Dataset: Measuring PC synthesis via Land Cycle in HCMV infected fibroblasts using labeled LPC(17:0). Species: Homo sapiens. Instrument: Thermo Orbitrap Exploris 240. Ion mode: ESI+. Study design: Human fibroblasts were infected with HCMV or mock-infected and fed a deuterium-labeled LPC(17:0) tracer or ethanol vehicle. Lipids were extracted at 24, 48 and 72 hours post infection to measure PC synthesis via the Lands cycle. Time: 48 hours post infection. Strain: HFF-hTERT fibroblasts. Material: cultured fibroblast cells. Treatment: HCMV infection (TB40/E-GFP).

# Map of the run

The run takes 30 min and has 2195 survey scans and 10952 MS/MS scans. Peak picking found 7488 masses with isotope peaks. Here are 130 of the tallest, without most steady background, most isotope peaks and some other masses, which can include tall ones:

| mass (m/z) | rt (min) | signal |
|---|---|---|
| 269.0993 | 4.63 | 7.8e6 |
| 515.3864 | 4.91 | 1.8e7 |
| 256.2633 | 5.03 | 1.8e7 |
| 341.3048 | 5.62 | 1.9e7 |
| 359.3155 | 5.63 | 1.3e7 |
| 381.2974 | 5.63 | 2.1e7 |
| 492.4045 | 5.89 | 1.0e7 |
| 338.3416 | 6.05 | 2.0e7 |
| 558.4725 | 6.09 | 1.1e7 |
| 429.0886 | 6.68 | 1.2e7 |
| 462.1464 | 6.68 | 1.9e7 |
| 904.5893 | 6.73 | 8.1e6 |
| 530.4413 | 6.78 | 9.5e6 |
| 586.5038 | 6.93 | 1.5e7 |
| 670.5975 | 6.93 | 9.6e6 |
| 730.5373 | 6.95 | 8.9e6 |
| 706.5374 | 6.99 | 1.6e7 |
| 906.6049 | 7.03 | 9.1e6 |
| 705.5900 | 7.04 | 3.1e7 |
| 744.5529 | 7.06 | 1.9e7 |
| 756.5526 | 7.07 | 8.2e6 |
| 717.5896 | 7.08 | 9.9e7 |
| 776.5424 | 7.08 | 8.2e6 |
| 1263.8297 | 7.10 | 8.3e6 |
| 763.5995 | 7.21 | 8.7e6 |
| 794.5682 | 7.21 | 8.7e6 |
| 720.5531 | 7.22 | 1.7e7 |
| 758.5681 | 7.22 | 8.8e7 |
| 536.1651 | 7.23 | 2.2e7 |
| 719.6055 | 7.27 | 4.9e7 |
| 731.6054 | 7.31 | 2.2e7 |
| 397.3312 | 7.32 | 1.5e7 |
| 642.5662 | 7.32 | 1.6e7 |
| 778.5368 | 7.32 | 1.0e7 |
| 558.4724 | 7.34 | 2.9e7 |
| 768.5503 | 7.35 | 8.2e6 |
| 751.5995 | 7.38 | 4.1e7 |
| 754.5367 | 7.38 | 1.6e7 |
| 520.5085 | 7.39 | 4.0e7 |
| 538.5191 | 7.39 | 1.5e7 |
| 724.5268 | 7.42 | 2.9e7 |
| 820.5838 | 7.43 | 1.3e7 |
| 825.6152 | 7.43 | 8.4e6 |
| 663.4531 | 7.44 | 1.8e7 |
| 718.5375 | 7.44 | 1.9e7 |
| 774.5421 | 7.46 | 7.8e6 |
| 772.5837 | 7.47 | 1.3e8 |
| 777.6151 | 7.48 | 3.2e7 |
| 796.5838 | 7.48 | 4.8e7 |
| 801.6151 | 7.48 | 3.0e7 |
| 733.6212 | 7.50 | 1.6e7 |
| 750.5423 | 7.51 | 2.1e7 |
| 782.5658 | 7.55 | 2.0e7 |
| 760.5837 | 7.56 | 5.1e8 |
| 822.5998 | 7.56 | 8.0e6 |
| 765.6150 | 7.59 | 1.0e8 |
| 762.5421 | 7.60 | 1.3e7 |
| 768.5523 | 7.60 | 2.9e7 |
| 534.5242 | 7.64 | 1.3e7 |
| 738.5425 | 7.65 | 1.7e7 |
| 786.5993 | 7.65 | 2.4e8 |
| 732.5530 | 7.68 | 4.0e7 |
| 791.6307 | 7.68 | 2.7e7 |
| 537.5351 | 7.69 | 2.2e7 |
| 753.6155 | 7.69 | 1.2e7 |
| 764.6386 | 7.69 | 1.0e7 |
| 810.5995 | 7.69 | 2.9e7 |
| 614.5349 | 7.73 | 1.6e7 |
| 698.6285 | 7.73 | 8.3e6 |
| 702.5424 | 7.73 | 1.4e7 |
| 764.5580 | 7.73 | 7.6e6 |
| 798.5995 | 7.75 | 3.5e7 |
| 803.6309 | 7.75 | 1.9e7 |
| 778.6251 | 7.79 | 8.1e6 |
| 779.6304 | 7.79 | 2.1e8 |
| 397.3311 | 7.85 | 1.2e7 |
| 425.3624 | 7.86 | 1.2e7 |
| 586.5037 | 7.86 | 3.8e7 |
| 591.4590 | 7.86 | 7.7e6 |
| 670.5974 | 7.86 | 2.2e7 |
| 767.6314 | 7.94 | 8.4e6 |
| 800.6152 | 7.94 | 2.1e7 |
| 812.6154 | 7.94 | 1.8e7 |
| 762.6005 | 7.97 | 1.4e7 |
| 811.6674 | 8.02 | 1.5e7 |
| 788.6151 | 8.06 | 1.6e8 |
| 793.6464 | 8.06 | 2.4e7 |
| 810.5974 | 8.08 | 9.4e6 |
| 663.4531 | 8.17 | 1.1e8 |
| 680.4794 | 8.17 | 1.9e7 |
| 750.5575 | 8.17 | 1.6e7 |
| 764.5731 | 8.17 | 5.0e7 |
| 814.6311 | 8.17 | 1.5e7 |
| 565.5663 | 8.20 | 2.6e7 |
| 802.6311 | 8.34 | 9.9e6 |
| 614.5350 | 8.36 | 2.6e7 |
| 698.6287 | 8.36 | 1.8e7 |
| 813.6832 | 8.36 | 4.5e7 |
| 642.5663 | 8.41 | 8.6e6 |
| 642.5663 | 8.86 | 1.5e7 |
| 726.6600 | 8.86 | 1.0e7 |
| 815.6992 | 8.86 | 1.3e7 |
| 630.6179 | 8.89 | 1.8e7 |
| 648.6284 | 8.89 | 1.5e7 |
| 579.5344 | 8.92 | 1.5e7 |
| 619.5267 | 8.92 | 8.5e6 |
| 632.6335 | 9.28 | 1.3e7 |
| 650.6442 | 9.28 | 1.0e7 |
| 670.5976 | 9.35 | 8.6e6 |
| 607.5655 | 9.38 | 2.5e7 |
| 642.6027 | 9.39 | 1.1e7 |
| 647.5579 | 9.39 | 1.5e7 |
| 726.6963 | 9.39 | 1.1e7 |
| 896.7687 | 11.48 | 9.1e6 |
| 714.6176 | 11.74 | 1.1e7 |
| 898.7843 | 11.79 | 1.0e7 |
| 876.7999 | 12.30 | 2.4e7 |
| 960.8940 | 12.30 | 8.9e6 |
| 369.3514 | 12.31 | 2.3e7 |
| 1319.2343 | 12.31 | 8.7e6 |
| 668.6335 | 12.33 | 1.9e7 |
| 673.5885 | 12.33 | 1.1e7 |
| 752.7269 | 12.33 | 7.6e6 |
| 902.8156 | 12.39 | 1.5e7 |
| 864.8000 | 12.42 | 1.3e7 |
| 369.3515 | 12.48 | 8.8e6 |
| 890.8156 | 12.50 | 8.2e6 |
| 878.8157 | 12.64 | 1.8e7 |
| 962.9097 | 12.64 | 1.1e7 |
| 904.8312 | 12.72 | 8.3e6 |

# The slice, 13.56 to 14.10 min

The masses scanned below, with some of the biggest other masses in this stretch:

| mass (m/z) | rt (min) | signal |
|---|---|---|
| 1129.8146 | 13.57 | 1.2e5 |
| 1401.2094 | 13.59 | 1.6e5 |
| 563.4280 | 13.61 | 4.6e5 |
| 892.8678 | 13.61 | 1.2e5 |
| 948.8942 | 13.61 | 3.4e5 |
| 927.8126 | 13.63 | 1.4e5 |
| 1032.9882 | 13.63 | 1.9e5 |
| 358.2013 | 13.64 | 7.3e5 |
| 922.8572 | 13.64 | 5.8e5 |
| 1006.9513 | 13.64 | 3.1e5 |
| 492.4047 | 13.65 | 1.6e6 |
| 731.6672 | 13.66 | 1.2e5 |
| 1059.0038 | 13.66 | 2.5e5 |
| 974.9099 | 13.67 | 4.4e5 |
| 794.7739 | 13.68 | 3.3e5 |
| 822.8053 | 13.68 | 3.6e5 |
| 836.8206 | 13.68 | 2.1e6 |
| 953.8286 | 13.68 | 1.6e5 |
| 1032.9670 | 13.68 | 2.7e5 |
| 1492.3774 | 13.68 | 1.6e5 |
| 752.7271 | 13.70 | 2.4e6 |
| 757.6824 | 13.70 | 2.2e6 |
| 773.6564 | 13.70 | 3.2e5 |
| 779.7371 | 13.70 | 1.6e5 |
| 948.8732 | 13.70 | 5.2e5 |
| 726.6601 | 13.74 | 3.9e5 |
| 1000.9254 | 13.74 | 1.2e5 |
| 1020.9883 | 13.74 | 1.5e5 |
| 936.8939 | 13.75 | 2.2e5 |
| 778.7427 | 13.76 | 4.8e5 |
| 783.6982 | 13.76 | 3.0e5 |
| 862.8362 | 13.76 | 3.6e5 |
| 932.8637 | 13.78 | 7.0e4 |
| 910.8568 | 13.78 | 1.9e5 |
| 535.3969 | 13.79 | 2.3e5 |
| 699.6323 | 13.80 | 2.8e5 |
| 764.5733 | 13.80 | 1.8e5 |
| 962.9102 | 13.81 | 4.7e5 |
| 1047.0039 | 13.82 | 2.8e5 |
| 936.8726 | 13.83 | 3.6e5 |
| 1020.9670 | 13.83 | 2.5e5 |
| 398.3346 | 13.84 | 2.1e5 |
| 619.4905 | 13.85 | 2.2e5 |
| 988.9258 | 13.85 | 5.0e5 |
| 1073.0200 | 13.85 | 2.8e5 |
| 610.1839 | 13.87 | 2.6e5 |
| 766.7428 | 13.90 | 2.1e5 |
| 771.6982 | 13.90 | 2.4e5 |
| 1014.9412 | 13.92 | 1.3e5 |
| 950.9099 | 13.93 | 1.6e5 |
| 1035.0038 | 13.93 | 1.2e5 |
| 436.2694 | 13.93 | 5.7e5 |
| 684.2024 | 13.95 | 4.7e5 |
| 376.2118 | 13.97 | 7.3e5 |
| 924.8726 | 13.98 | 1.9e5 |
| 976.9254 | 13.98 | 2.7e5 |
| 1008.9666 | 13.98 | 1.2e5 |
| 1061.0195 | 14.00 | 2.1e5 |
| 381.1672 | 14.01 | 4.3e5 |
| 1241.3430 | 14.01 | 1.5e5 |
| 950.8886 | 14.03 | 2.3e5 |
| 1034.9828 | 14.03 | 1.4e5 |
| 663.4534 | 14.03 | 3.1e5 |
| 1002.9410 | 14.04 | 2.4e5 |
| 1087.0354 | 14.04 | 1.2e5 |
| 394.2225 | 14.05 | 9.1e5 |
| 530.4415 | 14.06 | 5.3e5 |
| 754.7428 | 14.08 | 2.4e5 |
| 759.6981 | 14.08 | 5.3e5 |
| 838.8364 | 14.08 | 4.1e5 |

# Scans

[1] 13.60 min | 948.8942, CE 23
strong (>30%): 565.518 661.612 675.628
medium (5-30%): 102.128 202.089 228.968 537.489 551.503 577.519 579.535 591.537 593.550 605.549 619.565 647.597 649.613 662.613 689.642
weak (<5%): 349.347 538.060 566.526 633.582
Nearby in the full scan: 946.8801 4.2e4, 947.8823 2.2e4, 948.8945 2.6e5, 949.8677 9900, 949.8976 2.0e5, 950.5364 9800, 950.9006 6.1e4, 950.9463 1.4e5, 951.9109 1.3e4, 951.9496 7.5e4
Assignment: Lipid: TG 57:1 (C60H114O6, [M+NH4]+).
Fragment ions: 102.128 C6H16N+; 537.489 C34H65O4+; 551.503 C35H67O4+; 565.518 C36H69O4+; 577.519 C37H69O4+; 579.535 C37H71O4+; 593.550 C38H73O4+; 605.549 C39H73O4+; 619.565 C40H75O4+; 633.582 C41H77O4+; 647.597 C42H79O4+; 649.613 C42H81O4+; 661.612 C43H81O4+; 675.628 C44H83O4+

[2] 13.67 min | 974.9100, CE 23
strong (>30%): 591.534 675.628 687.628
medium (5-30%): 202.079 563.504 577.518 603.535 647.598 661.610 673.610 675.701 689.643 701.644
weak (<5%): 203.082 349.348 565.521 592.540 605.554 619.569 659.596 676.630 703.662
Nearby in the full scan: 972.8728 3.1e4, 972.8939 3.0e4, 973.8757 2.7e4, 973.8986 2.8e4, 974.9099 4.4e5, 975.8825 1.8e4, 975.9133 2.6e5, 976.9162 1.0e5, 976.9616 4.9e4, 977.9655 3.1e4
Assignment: Level 3: TG 59:2 | C62H116O6 | [M+NH4]+. Sum composition; the individual chains are not resolved.
Fragment ions: 563.504 C36H67O4+; 577.518 C37H69O4+; 591.534 C38H71O4+; 603.535 C39H71O4+; 647.598 C42H79O4+; 675.628 C44H83O4+; 675.701 C46H91O2+; 687.628 C45H83O4+; 689.643 C45H85O4+; 701.644 C46H85O4+

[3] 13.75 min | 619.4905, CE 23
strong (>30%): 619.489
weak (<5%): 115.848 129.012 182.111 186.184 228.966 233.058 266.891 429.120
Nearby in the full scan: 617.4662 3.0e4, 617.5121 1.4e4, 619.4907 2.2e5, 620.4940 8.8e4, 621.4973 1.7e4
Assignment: Best ion formula, uncertain: C36H68NaO6+. This scan alone may not settle the call.

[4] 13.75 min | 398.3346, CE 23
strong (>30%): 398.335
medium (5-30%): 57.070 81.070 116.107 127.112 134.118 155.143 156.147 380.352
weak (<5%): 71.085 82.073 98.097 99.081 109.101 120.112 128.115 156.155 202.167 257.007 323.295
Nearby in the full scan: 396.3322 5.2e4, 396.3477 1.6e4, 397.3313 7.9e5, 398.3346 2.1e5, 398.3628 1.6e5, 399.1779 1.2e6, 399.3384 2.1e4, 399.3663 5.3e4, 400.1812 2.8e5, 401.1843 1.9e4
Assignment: Composition C24H45O4+; not identified further. What was isolated is the M+1 isotope of that ion.

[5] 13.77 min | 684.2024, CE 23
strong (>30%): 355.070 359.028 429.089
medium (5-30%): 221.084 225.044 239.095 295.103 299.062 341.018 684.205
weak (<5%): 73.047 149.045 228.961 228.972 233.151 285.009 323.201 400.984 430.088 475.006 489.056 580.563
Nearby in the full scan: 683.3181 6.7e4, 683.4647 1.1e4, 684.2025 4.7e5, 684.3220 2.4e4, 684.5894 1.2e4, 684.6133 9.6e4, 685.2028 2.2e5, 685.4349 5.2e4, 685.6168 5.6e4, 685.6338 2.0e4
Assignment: Likely siloxane background ion.

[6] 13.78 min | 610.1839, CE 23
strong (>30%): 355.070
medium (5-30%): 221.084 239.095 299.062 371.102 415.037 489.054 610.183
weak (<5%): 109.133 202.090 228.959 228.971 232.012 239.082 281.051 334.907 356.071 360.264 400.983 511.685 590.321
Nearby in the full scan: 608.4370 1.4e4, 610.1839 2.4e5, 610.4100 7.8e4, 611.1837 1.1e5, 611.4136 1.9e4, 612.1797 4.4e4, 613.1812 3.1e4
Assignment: Likely siloxane background ion.

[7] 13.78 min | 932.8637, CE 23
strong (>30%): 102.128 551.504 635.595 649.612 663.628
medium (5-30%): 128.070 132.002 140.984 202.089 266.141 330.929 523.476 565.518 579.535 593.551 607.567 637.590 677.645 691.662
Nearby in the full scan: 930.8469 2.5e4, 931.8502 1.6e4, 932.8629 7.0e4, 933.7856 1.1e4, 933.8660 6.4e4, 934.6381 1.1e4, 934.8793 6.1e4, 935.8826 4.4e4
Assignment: Composition C59H114NO6+; not identified further.
Fragment ions: 551.504 C35H67O4+; 565.518 C36H69O4+; 579.535 C37H71O4+; 593.551 C38H73O4+; 607.567 C39H75O4+; 649.612 C42H81O4+; 663.628 C43H83O4+; 677.645 C44H85O4+; 691.662 C45H87O4+

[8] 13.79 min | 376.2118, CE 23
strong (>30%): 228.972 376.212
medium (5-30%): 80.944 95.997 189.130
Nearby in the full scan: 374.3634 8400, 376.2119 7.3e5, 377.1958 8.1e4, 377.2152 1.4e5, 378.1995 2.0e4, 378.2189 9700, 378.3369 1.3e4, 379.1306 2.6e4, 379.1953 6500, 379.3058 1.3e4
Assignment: Best ion formula, uncertain: C21H30NO5+. This scan alone may not settle the call. Some main peaks are unassigned, so the spectrum may be mixed.

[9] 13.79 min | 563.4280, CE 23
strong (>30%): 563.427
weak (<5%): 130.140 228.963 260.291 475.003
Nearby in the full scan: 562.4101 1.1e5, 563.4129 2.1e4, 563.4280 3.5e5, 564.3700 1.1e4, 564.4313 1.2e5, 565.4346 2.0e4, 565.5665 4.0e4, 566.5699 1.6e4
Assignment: Best ion formula, uncertain: C32H60NaO6+. This scan alone may not settle the call.

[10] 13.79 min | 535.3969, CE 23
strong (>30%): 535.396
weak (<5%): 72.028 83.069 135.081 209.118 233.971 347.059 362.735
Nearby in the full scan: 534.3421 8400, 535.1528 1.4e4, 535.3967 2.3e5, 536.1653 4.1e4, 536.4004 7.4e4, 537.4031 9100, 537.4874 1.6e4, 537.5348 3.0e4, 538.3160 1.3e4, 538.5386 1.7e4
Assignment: Best ion formula, uncertain: C30H56NaO6+. This ion alone may not settle the call.

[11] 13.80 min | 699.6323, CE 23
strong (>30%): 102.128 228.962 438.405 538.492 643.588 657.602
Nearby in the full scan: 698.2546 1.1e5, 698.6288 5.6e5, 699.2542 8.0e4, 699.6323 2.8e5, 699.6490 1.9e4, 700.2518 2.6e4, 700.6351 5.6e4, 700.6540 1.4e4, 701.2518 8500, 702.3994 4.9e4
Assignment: Composition C42H84NO6+; not identified further. Likely class: Glycerolipids. What was isolated is the M+1 isotope of that ion.

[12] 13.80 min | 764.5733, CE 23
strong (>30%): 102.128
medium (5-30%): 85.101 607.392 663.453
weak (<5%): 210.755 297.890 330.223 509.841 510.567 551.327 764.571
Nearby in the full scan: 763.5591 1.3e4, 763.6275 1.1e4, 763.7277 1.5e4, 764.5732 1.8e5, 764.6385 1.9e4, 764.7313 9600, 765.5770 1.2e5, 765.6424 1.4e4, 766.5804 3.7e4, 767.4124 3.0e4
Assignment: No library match. Formula: undetermined.

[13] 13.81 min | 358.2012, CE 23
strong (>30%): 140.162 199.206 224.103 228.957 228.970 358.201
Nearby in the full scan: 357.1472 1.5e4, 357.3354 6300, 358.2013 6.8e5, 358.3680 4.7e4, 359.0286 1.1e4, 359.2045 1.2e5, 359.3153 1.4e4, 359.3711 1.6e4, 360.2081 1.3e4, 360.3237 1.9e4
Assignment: Best ion formula, uncertain: C21H28NO4+. This scan alone may not settle the call.

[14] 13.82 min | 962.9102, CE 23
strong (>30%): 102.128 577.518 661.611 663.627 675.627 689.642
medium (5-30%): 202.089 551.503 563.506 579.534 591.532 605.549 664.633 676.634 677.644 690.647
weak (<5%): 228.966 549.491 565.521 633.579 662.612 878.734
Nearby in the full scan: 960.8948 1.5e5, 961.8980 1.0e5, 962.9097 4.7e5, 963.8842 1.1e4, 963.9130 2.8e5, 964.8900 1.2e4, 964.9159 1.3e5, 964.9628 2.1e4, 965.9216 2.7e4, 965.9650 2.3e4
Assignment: Composition C61H120NO6+; not identified further. Likely class: Glycerolipids.
Fragment ions: 551.503 C35H67O4+; 577.518 C37H69O4+; 579.534 C37H71O4+; 605.549 C39H73O4+; 633.579 C41H77O4+; 661.611 C43H81O4+; 663.627 C43H83O4+; 675.627 C44H83O4+; 677.644 C44H85O4+; 689.642 C45H85O4+

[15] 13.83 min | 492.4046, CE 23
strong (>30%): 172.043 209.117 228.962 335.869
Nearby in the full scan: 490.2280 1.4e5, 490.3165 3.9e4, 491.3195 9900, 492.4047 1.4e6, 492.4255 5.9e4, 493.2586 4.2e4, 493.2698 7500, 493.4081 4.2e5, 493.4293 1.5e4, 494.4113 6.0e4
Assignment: Best ion formula, uncertain: C30H54NO4+.

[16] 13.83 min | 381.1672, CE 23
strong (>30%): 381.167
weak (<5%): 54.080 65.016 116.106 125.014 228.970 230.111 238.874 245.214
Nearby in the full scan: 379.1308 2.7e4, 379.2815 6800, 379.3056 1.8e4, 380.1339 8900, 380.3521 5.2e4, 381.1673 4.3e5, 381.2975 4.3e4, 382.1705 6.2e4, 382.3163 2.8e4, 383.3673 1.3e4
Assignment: Best ion formula, uncertain: C21H26NaO5+. This ion alone may not settle the call.

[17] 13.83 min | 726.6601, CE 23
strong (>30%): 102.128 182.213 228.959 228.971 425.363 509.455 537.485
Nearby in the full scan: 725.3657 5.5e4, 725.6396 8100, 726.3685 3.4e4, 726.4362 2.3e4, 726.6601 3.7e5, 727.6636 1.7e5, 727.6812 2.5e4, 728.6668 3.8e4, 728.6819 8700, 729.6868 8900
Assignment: Composition C44H88NO6+; not identified further. This scan alone may not settle the call.

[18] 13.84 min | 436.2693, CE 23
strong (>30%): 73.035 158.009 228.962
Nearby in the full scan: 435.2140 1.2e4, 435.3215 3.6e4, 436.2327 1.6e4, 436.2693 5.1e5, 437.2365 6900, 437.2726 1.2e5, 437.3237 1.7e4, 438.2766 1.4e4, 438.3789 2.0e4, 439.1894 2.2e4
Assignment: Best ion formula, uncertain: C24H38NO6+. This scan alone may not settle the call. Some main peaks are unassigned, so the spectrum may be mixed.

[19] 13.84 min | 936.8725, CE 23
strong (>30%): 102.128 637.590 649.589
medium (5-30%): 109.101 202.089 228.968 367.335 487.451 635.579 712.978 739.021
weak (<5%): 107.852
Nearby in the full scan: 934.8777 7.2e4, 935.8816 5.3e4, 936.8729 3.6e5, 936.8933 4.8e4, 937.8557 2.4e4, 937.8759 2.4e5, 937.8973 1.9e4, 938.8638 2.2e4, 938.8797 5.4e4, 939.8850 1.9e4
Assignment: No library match. Formula: undetermined.

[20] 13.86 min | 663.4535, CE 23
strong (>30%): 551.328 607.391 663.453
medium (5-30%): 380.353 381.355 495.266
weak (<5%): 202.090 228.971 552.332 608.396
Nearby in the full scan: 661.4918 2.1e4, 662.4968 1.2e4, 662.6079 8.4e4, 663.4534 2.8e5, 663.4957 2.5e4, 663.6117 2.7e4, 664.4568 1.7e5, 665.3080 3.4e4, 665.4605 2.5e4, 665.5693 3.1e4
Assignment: [M+H]+ of C42H63O4P, probably Tris(2,4-di-tert-butylphenyl)phosphate, CC(C)(C)c1ccc(OP(=O)(Oc2ccc(C(C)(C)C)cc2C(C)(C)C)Oc2ccc(C(C)(C)C)cc2C(C)(C)C)c(C(C)(C)C)c1. Likely class: Organic phosphoric acids and derivatives.
Fragment ions: 495.266 C30H40O4P+; 551.328 C34H48O4P+; 607.391 C38H56O4P+ loss of C4H8; 663.453 C42H64O4P+ precursor
Candidates for C42H63O4P [M+H]+, with the chance of each: Tris(2,4-di-tert-butylphenyl)phosphate, CC(C)(C)c1ccc(OP(=O)(Oc2ccc(C(C)(C)C)cc2C(C)(C)C)Oc2ccc(C(C)(C)C)cc2C(C)(C)C)c(C(C)(C)C)c1, p=78%; none of these, p=22%

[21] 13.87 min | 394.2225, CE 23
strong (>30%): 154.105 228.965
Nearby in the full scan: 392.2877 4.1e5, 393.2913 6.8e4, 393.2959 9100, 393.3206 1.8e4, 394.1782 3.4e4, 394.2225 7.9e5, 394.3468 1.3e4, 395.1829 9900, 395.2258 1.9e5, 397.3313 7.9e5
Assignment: Best ion formula, uncertain: C21H32NO6+. This scan alone may not settle the call.

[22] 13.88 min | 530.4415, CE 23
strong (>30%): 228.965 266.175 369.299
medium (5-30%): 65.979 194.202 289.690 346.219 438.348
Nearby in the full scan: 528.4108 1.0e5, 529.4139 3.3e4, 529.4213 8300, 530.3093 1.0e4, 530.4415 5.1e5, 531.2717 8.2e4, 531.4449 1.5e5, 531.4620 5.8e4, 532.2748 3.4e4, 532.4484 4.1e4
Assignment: Best ion formula, uncertain: C30H60NO6+.

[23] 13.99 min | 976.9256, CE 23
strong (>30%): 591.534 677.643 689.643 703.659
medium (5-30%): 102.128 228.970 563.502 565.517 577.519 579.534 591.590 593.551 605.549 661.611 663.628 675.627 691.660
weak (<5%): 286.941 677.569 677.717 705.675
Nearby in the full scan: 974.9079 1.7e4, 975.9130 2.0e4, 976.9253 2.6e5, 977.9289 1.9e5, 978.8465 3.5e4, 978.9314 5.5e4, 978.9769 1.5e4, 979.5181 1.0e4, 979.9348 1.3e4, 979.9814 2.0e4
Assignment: Lipid: TG 59:1 (C62H118O6, [M+NH4]+).
Fragment ions: 102.128 C6H16N+; 563.502 C36H67O4+; 565.517 C36H69O4+; 577.519 C37H69O4+; 579.534 C37H71O4+; 591.534 C38H71O4+; 593.551 C38H73O4+; 605.549 C39H73O4+; 661.611 C43H81O4+; 663.628 C43H83O4+; 675.627 C44H83O4+; 677.643 C44H85O4+; 689.643 C45H85O4+; 691.660 C45H87O4+; 703.659 C46H87O4+; 705.675 C46H89O4+

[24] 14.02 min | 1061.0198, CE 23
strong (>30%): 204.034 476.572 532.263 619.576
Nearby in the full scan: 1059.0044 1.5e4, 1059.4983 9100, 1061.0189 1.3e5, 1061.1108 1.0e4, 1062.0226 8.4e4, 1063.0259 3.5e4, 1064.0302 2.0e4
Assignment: Best ion formula, uncertain: C68H134NO6+. Some main peaks are unassigned, so the spectrum may be mixed.

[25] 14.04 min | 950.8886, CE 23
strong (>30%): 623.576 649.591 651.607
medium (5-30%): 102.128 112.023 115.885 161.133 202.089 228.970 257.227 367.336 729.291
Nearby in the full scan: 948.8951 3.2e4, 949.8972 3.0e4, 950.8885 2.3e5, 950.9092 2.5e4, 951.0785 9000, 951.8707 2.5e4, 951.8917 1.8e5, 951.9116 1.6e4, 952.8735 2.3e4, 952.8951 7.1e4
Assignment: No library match. Formula: undetermined.

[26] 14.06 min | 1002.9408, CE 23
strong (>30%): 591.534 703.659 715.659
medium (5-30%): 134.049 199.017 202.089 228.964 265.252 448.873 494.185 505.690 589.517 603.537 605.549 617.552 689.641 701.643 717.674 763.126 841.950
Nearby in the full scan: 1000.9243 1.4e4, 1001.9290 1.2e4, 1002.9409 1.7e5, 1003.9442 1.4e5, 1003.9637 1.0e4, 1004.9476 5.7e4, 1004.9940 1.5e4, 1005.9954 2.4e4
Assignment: [M+NH4]+ of TG 61:2, C64H120O6 (rule-based lipid annotation). Only the total of carbons and double bonds is known.
Fragment ions: 265.252 C18H33O+; 589.517 C38H69O4+; 591.534 C38H71O4+; 605.549 C39H73O4+; 701.643 C46H85O4+; 703.659 C46H87O4+; 715.659 C47H87O4+; 717.674 C47H89O4+

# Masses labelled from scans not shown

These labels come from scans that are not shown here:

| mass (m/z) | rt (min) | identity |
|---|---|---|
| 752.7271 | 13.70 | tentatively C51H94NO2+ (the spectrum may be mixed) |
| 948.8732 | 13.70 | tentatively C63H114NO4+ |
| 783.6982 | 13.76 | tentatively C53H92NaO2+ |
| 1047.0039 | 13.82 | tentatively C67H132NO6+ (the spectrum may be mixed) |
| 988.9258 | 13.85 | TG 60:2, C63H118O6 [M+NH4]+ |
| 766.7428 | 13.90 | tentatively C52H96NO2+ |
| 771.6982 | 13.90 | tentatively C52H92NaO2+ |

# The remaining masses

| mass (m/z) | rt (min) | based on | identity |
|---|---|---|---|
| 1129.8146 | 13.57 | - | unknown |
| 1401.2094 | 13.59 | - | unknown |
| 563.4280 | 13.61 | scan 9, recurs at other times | tentatively C32H60NaO6+ (perhaps background, or a peak's tail) |
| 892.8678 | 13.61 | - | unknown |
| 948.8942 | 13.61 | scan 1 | TG 57:1, C60H114O6 [M+NH4]+ |
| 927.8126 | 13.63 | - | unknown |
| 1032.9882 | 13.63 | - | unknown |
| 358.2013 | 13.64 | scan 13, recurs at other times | tentatively C21H28NO4+ (perhaps background, or a peak's tail) |
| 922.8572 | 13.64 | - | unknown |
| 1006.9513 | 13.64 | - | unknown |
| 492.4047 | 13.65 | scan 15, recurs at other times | tentatively C30H54NO4+ (perhaps background, or a peak's tail) |
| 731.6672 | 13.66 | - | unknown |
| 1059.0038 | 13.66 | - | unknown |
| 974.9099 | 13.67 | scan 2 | TG 59:2, C62H116O6 [M+NH4]+ |
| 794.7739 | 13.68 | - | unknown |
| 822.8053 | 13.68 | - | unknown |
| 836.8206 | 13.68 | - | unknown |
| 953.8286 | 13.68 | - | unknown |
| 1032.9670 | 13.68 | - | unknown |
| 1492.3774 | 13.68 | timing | probably [2M+Na]+ of the molecule that gives 752.7271 (tentatively C51H90O2) |
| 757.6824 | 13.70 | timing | probably [M+Na]+ of the molecule that gives 752.7271 (tentatively C51H90O2) |
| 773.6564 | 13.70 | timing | probably [M+K]+ of the molecule that gives 752.7271 (tentatively C51H90O2) |
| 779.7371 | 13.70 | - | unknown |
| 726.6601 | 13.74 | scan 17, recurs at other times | probably C44H88NO6+ (perhaps background, or a peak's tail) |
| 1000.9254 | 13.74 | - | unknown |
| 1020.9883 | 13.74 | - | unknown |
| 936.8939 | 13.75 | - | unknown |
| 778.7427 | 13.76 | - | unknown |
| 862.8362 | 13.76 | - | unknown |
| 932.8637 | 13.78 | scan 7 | C59H114NO6+ |
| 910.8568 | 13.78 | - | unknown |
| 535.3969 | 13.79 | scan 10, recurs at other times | tentatively C30H56NaO6+ (perhaps background, or a peak's tail) |
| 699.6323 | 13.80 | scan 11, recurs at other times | perhaps an isotope peak of C42H84NO6+ (perhaps background, or a peak's tail) |
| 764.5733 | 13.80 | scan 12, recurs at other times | unknown (perhaps background, or a peak's tail) |
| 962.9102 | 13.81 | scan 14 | C61H120NO6+ |
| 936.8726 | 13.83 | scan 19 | unknown |
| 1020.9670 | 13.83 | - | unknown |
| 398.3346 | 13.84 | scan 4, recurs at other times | perhaps an isotope peak of C24H45O4+ (perhaps background, or a peak's tail) |
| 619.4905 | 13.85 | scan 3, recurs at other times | tentatively C36H68NaO6+ (perhaps background, or a peak's tail) |
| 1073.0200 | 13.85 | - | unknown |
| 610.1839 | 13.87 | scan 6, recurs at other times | probably a siloxane background ion (perhaps background, or a peak's tail) |
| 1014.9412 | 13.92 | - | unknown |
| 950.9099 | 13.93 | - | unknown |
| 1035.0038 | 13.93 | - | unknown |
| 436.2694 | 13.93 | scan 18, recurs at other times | tentatively C24H38NO6+ (the spectrum may be mixed) (perhaps background, or a peak's tail) |
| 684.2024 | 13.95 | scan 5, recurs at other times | probably a siloxane background ion (perhaps background, or a peak's tail) |
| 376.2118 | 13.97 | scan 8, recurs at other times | tentatively C21H30NO5+ (the spectrum may be mixed) (perhaps background, or a peak's tail) |
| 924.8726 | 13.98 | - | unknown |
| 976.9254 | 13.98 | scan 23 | TG 59:1, C62H118O6 [M+NH4]+ |
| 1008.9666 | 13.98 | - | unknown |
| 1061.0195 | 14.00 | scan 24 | tentatively C68H134NO6+ (the spectrum may be mixed) |
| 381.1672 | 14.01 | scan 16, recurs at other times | tentatively C21H26NaO5+ (perhaps background, or a peak's tail) |
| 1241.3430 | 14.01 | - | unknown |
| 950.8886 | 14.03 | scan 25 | unknown |
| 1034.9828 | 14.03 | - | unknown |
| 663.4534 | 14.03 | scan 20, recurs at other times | likely Tris(2,4-di-tert-butylphenyl)phosphate, C42H63O4P [M+H]+, usually a lab contaminant (perhaps background, or a peak's tail) |
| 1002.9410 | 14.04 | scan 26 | TG 61:2, C64H120O6 [M+NH4]+ |
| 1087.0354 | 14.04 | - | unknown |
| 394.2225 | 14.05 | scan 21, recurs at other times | tentatively C21H32NO6+ (perhaps background, or a peak's tail) |
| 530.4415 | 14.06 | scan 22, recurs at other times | tentatively C30H60NO6+ (perhaps background, or a peak's tail) |
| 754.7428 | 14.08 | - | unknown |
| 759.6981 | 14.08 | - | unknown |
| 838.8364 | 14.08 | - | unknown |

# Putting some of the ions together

- At 13.70 min, 4 masses probably come from one molecule, C51H90O2: 752.7271 [M+NH4]+, 757.6824 [M+Na]+, 773.6564 [M+K]+ and 1492.3774 [2M+Na]+.